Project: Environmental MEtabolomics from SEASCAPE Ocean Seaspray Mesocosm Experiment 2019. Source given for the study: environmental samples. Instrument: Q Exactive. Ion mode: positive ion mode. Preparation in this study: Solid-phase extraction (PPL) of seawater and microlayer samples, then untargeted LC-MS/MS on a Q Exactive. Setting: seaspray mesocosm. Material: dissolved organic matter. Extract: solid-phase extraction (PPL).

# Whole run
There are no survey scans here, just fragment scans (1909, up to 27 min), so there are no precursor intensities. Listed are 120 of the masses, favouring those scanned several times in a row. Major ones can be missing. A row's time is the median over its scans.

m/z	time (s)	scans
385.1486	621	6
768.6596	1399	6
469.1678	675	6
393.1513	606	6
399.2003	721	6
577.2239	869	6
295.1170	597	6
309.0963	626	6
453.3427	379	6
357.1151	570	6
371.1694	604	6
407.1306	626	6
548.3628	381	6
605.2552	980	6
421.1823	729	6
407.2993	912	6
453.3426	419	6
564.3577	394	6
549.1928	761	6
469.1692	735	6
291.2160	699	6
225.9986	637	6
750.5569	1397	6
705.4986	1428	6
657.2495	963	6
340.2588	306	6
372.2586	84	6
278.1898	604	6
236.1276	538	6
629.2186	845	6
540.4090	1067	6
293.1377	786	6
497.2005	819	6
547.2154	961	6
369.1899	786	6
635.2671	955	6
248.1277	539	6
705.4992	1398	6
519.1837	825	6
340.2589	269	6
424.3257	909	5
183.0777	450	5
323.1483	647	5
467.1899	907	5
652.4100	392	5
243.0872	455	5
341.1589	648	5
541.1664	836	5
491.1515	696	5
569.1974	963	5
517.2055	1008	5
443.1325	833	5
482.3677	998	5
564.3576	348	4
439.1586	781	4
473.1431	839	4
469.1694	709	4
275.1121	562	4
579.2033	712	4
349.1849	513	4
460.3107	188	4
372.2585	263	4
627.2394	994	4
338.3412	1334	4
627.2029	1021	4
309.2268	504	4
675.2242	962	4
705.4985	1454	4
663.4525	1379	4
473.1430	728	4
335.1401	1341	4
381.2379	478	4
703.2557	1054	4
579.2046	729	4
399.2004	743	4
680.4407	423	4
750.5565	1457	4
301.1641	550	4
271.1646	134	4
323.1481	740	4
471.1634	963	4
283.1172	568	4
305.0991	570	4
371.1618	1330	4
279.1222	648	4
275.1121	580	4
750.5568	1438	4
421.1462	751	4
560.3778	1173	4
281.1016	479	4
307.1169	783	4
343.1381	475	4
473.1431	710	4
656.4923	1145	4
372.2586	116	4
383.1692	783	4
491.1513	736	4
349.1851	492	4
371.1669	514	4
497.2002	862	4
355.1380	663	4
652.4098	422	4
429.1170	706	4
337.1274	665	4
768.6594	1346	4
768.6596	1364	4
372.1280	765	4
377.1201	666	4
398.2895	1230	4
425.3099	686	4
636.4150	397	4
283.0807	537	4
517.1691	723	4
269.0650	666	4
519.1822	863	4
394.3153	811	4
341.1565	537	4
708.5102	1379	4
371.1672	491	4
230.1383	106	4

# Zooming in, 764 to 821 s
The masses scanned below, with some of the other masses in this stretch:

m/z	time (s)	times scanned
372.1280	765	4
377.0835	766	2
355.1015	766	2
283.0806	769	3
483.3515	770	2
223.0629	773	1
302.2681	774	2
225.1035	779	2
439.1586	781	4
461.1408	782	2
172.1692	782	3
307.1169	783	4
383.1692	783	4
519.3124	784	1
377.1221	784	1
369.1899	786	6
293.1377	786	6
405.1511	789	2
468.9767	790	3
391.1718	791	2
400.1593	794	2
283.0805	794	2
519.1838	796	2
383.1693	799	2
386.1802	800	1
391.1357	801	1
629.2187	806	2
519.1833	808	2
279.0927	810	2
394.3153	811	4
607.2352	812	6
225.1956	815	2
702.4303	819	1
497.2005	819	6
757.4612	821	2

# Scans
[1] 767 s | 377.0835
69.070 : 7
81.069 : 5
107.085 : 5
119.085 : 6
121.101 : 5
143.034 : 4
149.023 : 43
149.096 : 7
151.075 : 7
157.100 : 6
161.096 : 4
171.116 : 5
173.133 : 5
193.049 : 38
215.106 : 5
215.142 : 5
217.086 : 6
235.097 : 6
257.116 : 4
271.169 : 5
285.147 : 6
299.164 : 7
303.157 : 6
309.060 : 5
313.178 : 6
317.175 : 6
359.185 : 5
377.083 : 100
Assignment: Ion formula probably C16H18NaO9+.
Assigned peaks:
- 377.083 precursor
- 309.060 C14H13O8+ (loss of C2H5NaO)
- 215.106 C14H15O2+ (loss of C2H3NaO7)
- 193.049 C10H9O4+ (loss of C6H9NaO5)
- 171.116 C13H15+
- 161.096 C11H13O+
- 157.100 C12H13+
- 151.075 C9H11O2+
- 149.096 C10H13O+
- 149.023 C8H5O3+
- 143.034 C6H7O4+
- 121.101 C9H13+
- 119.085 C9H11+
- 107.085 C8H11+
- 81.069 C6H9+
- 69.070 C5H9+
Chance of each structure for C16H18O9 [M+Na]+:
- 25% Scopolin, COc1cc2ccc(=O)oc2cc1OC1OC(CO)C(O)C(O)C1O
- 75% something else

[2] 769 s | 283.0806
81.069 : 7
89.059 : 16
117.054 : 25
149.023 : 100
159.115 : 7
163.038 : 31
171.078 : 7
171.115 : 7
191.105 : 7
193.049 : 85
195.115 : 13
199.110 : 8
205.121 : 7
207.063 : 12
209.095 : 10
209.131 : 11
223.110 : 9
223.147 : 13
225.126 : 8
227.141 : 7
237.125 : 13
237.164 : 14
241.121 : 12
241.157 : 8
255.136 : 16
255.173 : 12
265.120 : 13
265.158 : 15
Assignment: Ion C13H15O7+, likely [M+H]+ of C13H14O7; structure open.
Assigned peaks:
- 193.049 C10H9O4+ (loss of C3H6O3)
- 163.038 C9H7O3+ (loss of C4H8O4)
- 149.023 C8H5O3+ (loss of C5H10O4)
- 117.054 C5H9O3+ (loss of C8H6O4)
- 89.059 C4H9O2+ (loss of C9H6O5)
- 81.069 C6H9+

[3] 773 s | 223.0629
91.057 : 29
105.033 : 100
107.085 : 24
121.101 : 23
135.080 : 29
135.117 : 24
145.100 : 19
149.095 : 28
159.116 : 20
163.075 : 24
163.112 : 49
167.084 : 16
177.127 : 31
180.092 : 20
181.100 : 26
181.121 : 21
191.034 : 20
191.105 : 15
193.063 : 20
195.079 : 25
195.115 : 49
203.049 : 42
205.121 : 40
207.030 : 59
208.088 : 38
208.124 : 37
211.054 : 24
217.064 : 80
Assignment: Fragments with one fitting formula: 135.080 C9H11O+, 107.085 C8H11+.

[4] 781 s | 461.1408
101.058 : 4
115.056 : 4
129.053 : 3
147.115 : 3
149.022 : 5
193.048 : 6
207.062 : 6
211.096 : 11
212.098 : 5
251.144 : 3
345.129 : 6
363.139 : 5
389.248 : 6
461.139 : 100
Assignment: Ion formula probably C21H26NaO10+. This scan alone may not settle the call.
Assigned peaks:
- 461.139 precursor
- 345.129 C17H22NaO6+ (loss of C4H4O4)
- 211.096 C11H15O4+
- 207.062 C9H12NaO4+
- 193.048 C10H9O4+
- 129.053 C4H10NaO3+
- 101.058 C5H9O2+
Chance of each structure for C21H26O10 [M+Na]+:
- 10% C=C(CO)C(=O)OC1CC(C)(O)C2(O)CCC(C)(C=C3OC(=O)C(COC(C)=O)=C31)O2
- 90% something else

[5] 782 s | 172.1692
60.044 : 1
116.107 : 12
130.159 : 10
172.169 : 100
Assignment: [M+H]+ of C10H21NO, probably N,N-Dibutylacetamide, CCCCN(CCCC)C(C)=O.
Assigned peaks:
- 172.169 precursor
- 130.159 C8H20N+ (loss of C2H2O)
- 116.107 C6H14NO+ (piece *N(CCCC)C(C)=O)
- 60.044 C2H6NO+ (loss of C8H16)
Chance of each structure for C10H21NO [M+H]+:
- 71% N,N-Dibutylacetamide, CCCCN(CCCC)C(C)=O
- 29% something else

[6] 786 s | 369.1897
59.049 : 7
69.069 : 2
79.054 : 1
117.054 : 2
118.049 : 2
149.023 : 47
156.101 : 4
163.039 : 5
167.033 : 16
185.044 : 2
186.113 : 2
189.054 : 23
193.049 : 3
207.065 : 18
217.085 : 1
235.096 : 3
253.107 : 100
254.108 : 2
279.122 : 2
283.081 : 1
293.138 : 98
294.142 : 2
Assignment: Ion C19H29O7+, likely [M+H]+ of C19H28O7; structure open.
Assigned peaks:
- 293.138 C16H21O5+ (loss of C3H8O2)
- 253.107 C13H17O5+ (loss of C6H12O2)
- 207.065 C11H11O4+ (loss of C8H18O3)
- 189.054 C11H9O3+
- 167.033 C8H7O4+
- 163.039 C9H7O3+
- 149.023 C8H5O3+
- 59.049 C3H7O+

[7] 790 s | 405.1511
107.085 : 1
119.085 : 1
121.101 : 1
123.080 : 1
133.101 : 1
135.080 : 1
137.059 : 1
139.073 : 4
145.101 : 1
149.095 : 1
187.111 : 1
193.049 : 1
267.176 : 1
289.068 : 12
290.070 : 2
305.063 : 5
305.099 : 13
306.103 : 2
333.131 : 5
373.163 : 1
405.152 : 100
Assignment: Ion C19H26NaO8+, likely [M+Na]+ of C19H26O8; structure open.
Assigned peaks:
- 405.152 precursor
- 305.099 C14H18NaO6+ (loss of C5H8O2)
- 305.063 C13H14NaO7+ (loss of C6H12O)
- 289.068 C13H14NaO6+ (loss of C6H12O2)
- 193.049 C10H9O4+
- 187.111 C13H15O+
- 149.095 C10H13O+
- 145.101 C11H13+
- 139.073 C6H12NaO2+
- 137.059 C8H9O2+
- 135.080 C9H11O+
- 133.101 C10H13+
- 123.080 C8H11O+
- 121.101 C9H13+
- 119.085 C9H11+
- 107.085 C8H11+

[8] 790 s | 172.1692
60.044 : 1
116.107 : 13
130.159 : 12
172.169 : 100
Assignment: [M+H]+ of C10H21NO, probably N,N-Dibutylacetamide, CCCCN(CCCC)C(C)=O.
Assigned peaks:
- 172.169 precursor
- 130.159 C8H20N+ (loss of C2H2O)
- 116.107 C6H14NO+ (piece *N(CCCC)C(C)=O)
- 60.044 C2H6NO+ (loss of C8H16)
Chance of each structure for C10H21NO [M+H]+:
- 71% N,N-Dibutylacetamide, CCCCN(CCCC)C(C)=O
- 29% something else

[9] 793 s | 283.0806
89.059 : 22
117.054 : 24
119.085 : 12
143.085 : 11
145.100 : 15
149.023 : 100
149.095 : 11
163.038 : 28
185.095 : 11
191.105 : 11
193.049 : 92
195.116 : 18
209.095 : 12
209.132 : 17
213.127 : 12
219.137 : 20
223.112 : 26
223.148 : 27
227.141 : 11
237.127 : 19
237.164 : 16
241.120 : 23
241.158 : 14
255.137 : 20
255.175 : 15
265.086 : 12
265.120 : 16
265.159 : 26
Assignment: Ion C13H15O7+, likely [M+H]+ of C13H14O7; structure open.
Assigned peaks:
- 193.049 C10H9O4+ (loss of C3H6O3)
- 163.038 C9H7O3+ (loss of C4H8O4)
- 149.095 C10H13O+ (loss of C3H2O6)
- 149.023 C8H5O3+ (loss of C5H10O4)
- 143.085 C11H11+ (loss of C2H4O7)
- 119.085 C9H11+ (loss of C4H4O7)
- 117.054 C5H9O3+ (loss of C8H6O4)
- 89.059 C4H9O2+ (loss of C9H6O5)

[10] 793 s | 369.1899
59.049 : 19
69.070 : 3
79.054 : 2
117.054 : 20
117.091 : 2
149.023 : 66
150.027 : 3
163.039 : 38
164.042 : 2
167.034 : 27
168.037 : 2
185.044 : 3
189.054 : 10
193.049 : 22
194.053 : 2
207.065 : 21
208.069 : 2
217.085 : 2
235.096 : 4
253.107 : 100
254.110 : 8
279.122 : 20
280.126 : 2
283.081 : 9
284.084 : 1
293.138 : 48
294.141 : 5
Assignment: Ion C19H29O7+, likely [M+H]+ of C19H28O7; structure open.
Assigned peaks:
- 293.138 C16H21O5+ (loss of C3H8O2)
- 283.081 C13H15O7+ (loss of C6H14)
- 279.122 C15H19O5+ (loss of C4H10O2)
- 253.107 C13H17O5+ (loss of C6H12O2)
- 235.096 C13H15O4+ (loss of C6H14O3)
- 207.065 C11H11O4+ (loss of C8H18O3)
- 193.049 C10H9O4+ (loss of C9H20O3)
- 189.054 C11H9O3+
- 167.034 C8H7O4+
- 163.039 C9H7O3+
- 149.023 C8H5O3+
- 117.054 C5H9O3+
- 59.049 C3H7O+

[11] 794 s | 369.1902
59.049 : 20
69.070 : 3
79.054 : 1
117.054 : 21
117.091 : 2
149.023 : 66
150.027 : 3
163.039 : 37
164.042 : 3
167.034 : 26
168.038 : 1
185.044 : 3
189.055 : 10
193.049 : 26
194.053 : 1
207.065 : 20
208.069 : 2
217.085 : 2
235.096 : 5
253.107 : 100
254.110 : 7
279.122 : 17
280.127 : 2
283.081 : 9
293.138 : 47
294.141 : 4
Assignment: Ion C19H29O7+, likely [M+H]+ of C19H28O7; structure open.
Assigned peaks:
- 293.138 C16H21O5+ (loss of C3H8O2)
- 283.081 C13H15O7+ (loss of C6H14)
- 279.122 C15H19O5+ (loss of C4H10O2)
- 253.107 C13H17O5+ (loss of C6H12O2)
- 235.096 C13H15O4+ (loss of C6H14O3)
- 207.065 C11H11O4+ (loss of C8H18O3)
- 193.049 C10H9O4+ (loss of C9H20O3)
- 189.055 C11H9O3+
- 167.034 C8H7O4+
- 163.039 C9H7O3+
- 149.023 C8H5O3+
- 117.054 C5H9O3+
- 59.049 C3H7O+

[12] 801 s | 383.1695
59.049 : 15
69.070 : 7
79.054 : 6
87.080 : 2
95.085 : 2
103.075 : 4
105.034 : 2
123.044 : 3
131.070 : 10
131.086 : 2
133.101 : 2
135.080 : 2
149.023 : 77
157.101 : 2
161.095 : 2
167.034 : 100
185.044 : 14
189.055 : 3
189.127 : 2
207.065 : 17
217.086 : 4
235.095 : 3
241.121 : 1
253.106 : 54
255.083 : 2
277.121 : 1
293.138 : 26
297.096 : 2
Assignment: Ion C19H27O8+, likely [M+H]+ of C19H26O8; structure open.
Assigned peaks:
- 293.138 C16H21O5+ (loss of C3H6O3)
- 253.106 C13H17O5+ (loss of C6H10O3)
- 207.065 C11H11O4+ (loss of C8H16O4)
- 185.044 C8H9O5+ (loss of C11H18O3)
- 167.034 C8H7O4+
- 149.023 C8H5O3+
- 131.070 C6H11O3+
- 79.054 C6H7+
- 69.070 C5H9+
- 59.049 C3H7O+

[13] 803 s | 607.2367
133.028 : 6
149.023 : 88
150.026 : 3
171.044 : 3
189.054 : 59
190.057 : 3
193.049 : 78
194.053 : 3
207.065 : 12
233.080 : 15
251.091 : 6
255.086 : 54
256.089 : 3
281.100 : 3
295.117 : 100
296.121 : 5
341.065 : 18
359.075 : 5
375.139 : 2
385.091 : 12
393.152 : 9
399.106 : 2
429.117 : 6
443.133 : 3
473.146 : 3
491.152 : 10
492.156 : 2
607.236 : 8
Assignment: Ion formula probably C28H40NaO13+. This scan alone may not settle the call.
Assigned peaks:
- 607.236 precursor
- 491.152 C22H28NaO11+ (loss of C6H12O2)
- 393.152 C18H26NaO8+
- 295.117 C15H19O6+
- 255.086 C12H15O6+
- 251.091 C13H15O5+
- 233.080 C13H13O4+
- 207.065 C11H11O4+
- 193.049 C10H9O4+
- 189.054 C11H9O3+
- 149.023 C8H5O3+
- 133.028 C8H5O2+

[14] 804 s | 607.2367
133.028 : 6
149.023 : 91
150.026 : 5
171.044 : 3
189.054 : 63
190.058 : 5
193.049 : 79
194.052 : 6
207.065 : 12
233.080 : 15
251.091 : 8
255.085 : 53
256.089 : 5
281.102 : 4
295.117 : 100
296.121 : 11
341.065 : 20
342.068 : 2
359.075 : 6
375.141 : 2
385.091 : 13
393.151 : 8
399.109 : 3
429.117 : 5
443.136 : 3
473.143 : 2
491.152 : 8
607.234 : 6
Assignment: Ion formula probably C28H40NaO13+. This scan alone may not settle the call.
Assigned peaks:
- 607.234 precursor
- 491.152 C22H28NaO11+ (loss of C6H12O2)
- 393.151 C18H26NaO8+
- 295.117 C15H19O6+
- 255.085 C12H15O6+
- 251.091 C13H15O5+
- 233.080 C13H13O4+
- 207.065 C11H11O4+
- 193.049 C10H9O4+
- 189.054 C11H9O3+
- 149.023 C8H5O3+
- 133.028 C8H5O2+

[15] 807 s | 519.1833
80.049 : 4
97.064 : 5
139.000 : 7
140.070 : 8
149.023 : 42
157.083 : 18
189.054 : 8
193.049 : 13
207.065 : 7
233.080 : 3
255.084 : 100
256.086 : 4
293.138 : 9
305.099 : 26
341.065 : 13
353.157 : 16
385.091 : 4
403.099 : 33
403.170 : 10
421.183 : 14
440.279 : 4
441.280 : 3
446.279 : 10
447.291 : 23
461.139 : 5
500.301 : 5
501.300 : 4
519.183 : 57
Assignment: Ion C24H32NaO11+, likely [M+Na]+ of C24H32O11; structure open. Class: Carboxylic acids and derivatives. This scan alone may not settle the call.
Assigned peaks:
- 519.183 precursor
- 461.139 C21H26NaO10+ (loss of C3H6O)
- 403.170 C20H28NaO7+ (loss of C4H4O4)
- 403.099 C18H20NaO9+ (loss of C6H12O2)
- 353.157 C16H26NaO7+ (loss of C8H6O4)
- 305.099 C14H18NaO6+
- 293.138 C16H21O5+
- 255.084 C10H16NaO6+
- 207.065 C11H11O4+
- 193.049 C10H9O4+
- 189.054 C11H9O3+
- 157.083 C6H14NaO3+
- 149.023 C8H5O3+
- 139.000 C4H4NaO4+
- 97.064 C6H9O+

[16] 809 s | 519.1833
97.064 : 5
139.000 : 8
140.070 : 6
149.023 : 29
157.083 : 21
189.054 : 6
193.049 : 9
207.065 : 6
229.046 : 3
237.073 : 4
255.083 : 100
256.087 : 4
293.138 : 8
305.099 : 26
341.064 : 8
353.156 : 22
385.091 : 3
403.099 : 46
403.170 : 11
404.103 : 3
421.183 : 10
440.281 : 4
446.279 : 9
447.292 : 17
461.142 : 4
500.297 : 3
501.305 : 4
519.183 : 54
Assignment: Ion C24H32NaO11+, likely [M+Na]+ of C24H32O11; structure open. This scan alone may not settle the call.
Assigned peaks:
- 519.183 precursor
- 421.183 C20H30NaO8+ (loss of C4H2O3)
- 403.099 C18H20NaO9+ (loss of C6H12O2)
- 353.156 C16H26NaO7+ (loss of C8H6O4)
- 305.099 C14H18NaO6+
- 293.138 C16H21O5+
- 255.083 C10H16NaO6+
- 207.065 C11H11O4+
- 193.049 C10H9O4+
- 189.054 C11H9O3+
- 157.083 C6H14NaO3+
- 149.023 C8H5O3+
- 139.000 C4H4NaO4+
- 97.064 C6H9O+

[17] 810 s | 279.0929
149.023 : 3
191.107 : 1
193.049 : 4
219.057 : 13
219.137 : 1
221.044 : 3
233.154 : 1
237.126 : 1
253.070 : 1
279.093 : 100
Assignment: Composition C18H16OP+; not identified further.

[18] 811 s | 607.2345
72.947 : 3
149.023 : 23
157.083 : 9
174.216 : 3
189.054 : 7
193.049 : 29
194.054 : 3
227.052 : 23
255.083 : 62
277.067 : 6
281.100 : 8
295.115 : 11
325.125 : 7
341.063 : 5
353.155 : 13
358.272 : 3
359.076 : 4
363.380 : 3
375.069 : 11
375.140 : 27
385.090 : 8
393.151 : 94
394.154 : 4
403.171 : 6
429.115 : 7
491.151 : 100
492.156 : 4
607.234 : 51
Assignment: Ion C28H40NaO13+, likely [M+Na]+ of C28H40O13; structure open.
Assigned peaks:
- 607.234 precursor
- 491.151 C22H28NaO11+ (loss of C6H12O2)
- 429.115 C20H22NaO9+ (loss of C8H18O4)
- 403.171 C20H28NaO7+
- 393.151 C18H26NaO8+
- 375.140 C18H24NaO7+
- 353.155 C16H26NaO7+
- 341.063 C16H14NaO7+
- 325.125 C14H22NaO7+
- 277.067 C12H14NaO6+
- 255.083 C10H16NaO6+
- 227.052 C8H12NaO6+
- 193.049 C10H9O4+
- 189.054 C11H9O3+
- 157.083 C6H14NaO3+
- 149.023 C8H5O3+

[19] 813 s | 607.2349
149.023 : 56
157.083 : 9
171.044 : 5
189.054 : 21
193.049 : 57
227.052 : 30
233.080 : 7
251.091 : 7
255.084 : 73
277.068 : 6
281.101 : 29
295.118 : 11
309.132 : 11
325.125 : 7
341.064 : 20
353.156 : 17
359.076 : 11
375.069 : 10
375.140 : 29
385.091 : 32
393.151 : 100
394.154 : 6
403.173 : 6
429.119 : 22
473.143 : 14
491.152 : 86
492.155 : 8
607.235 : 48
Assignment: Ion C28H40NaO13+, likely [M+Na]+ of C28H40O13; structure open.
Assigned peaks:
- 607.235 precursor
- 491.152 C22H28NaO11+ (loss of C6H12O2)
- 403.173 C22H27O7+
- 393.151 C18H26NaO8+
- 375.140 C18H24NaO7+
- 353.156 C16H26NaO7+
- 325.125 C14H22NaO7+
- 309.132 C16H21O6+
- 295.118 C15H19O6+
- 281.101 C14H17O6+
- 277.068 C12H14NaO6+
- 255.084 C10H16NaO6+
- 251.091 C13H15O5+
- 233.080 C13H13O4+
- 227.052 C8H12NaO6+
- 193.049 C10H9O4+
- 189.054 C11H9O3+
- 171.044 C11H7O2+
- 157.083 C6H14NaO3+
- 149.023 C8H5O3+

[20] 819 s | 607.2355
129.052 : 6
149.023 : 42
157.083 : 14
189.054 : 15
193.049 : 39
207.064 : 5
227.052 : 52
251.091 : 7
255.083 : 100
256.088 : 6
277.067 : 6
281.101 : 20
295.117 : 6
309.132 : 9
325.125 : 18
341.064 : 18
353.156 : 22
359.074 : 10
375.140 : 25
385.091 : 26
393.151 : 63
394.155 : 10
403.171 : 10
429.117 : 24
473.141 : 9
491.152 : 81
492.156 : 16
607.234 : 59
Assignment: Ion C28H40NaO13+, likely [M+Na]+ of C28H40O13; structure open.
Assigned peaks:
- 607.234 precursor
- 491.152 C22H28NaO11+ (loss of C6H12O2)
- 473.141 C22H26NaO10+ (loss of C6H14O3)
- 403.171 C20H28NaO7+
- 393.151 C18H26NaO8+
- 375.140 C18H24NaO7+
- 353.156 C16H26NaO7+
- 325.125 C14H22NaO7+
- 309.132 C16H21O6+
- 295.117 C15H19O6+
- 281.101 C14H17O6+
- 277.067 C12H14NaO6+
- 255.083 C10H16NaO6+
- 251.091 C13H15O5+
- 227.052 C8H12NaO6+
- 207.064 C11H11O4+
- 193.049 C10H9O4+
- 189.054 C11H9O3+
- 157.083 C6H14NaO3+
- 149.023 C8H5O3+
- 129.052 C4H10NaO3+

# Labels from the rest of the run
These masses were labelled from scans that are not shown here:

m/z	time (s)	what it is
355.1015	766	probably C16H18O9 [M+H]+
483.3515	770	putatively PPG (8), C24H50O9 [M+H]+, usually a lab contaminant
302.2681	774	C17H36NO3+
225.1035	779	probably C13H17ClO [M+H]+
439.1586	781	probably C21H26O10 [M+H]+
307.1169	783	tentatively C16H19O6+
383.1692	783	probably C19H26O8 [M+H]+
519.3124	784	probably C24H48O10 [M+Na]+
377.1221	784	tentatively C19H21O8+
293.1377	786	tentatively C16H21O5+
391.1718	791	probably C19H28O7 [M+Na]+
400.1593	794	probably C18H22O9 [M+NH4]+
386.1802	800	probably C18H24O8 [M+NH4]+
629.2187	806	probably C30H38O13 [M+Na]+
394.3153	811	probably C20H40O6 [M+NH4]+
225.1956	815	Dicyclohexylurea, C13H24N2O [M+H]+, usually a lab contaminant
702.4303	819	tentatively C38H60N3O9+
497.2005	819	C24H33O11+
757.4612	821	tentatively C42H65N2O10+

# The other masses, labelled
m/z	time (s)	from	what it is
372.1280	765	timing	probably [M+NH4]+ of the molecule that gives 355.1015 (C16H18O9)
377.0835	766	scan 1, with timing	probably [M+Na]+ of the molecule that gives 355.1015 (C16H18O9)
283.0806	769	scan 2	probably C13H14O7 [M+H]+
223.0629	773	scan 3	unlabelled
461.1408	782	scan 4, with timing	probably [M+Na]+ of the molecule that gives 439.1586 (C21H26O10)
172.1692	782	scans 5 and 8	likely N,N-Dibutylacetamide, C10H21NO [M+H]+, usually a lab contaminant
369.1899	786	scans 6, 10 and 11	probably C19H28O7 [M+H]+
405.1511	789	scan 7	probably C19H26O8 [M+Na]+
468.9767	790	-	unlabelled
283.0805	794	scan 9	probably C13H14O7 [M+H]+
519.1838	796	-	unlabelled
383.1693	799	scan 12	probably C19H26O8 [M+H]+
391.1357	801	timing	probably [M+Na]+ of the molecule that gives 386.1802 (C18H24O8)
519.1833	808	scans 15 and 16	probably C24H32O11 [M+Na]+
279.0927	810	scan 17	probably C18H16OP+
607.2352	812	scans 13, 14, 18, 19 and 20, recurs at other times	probably C28H40O13 [M+Na]+ (perhaps background, or a peak's tail)

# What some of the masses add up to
- At 766 s, 3 masses probably come from one molecule, C16H18O9: 355.1015 [M+H]+, 377.0835 [M+Na]+ and 372.1280 [M+NH4]+.
- At 781 s, 2 masses probably come from one molecule, C21H26O10: 439.1586 [M+H]+ and 461.1408 [M+Na]+.
- At 800 s, 2 masses probably come from one molecule, C18H24O8: 386.1802 [M+NH4]+ and 391.1357 [M+Na]+.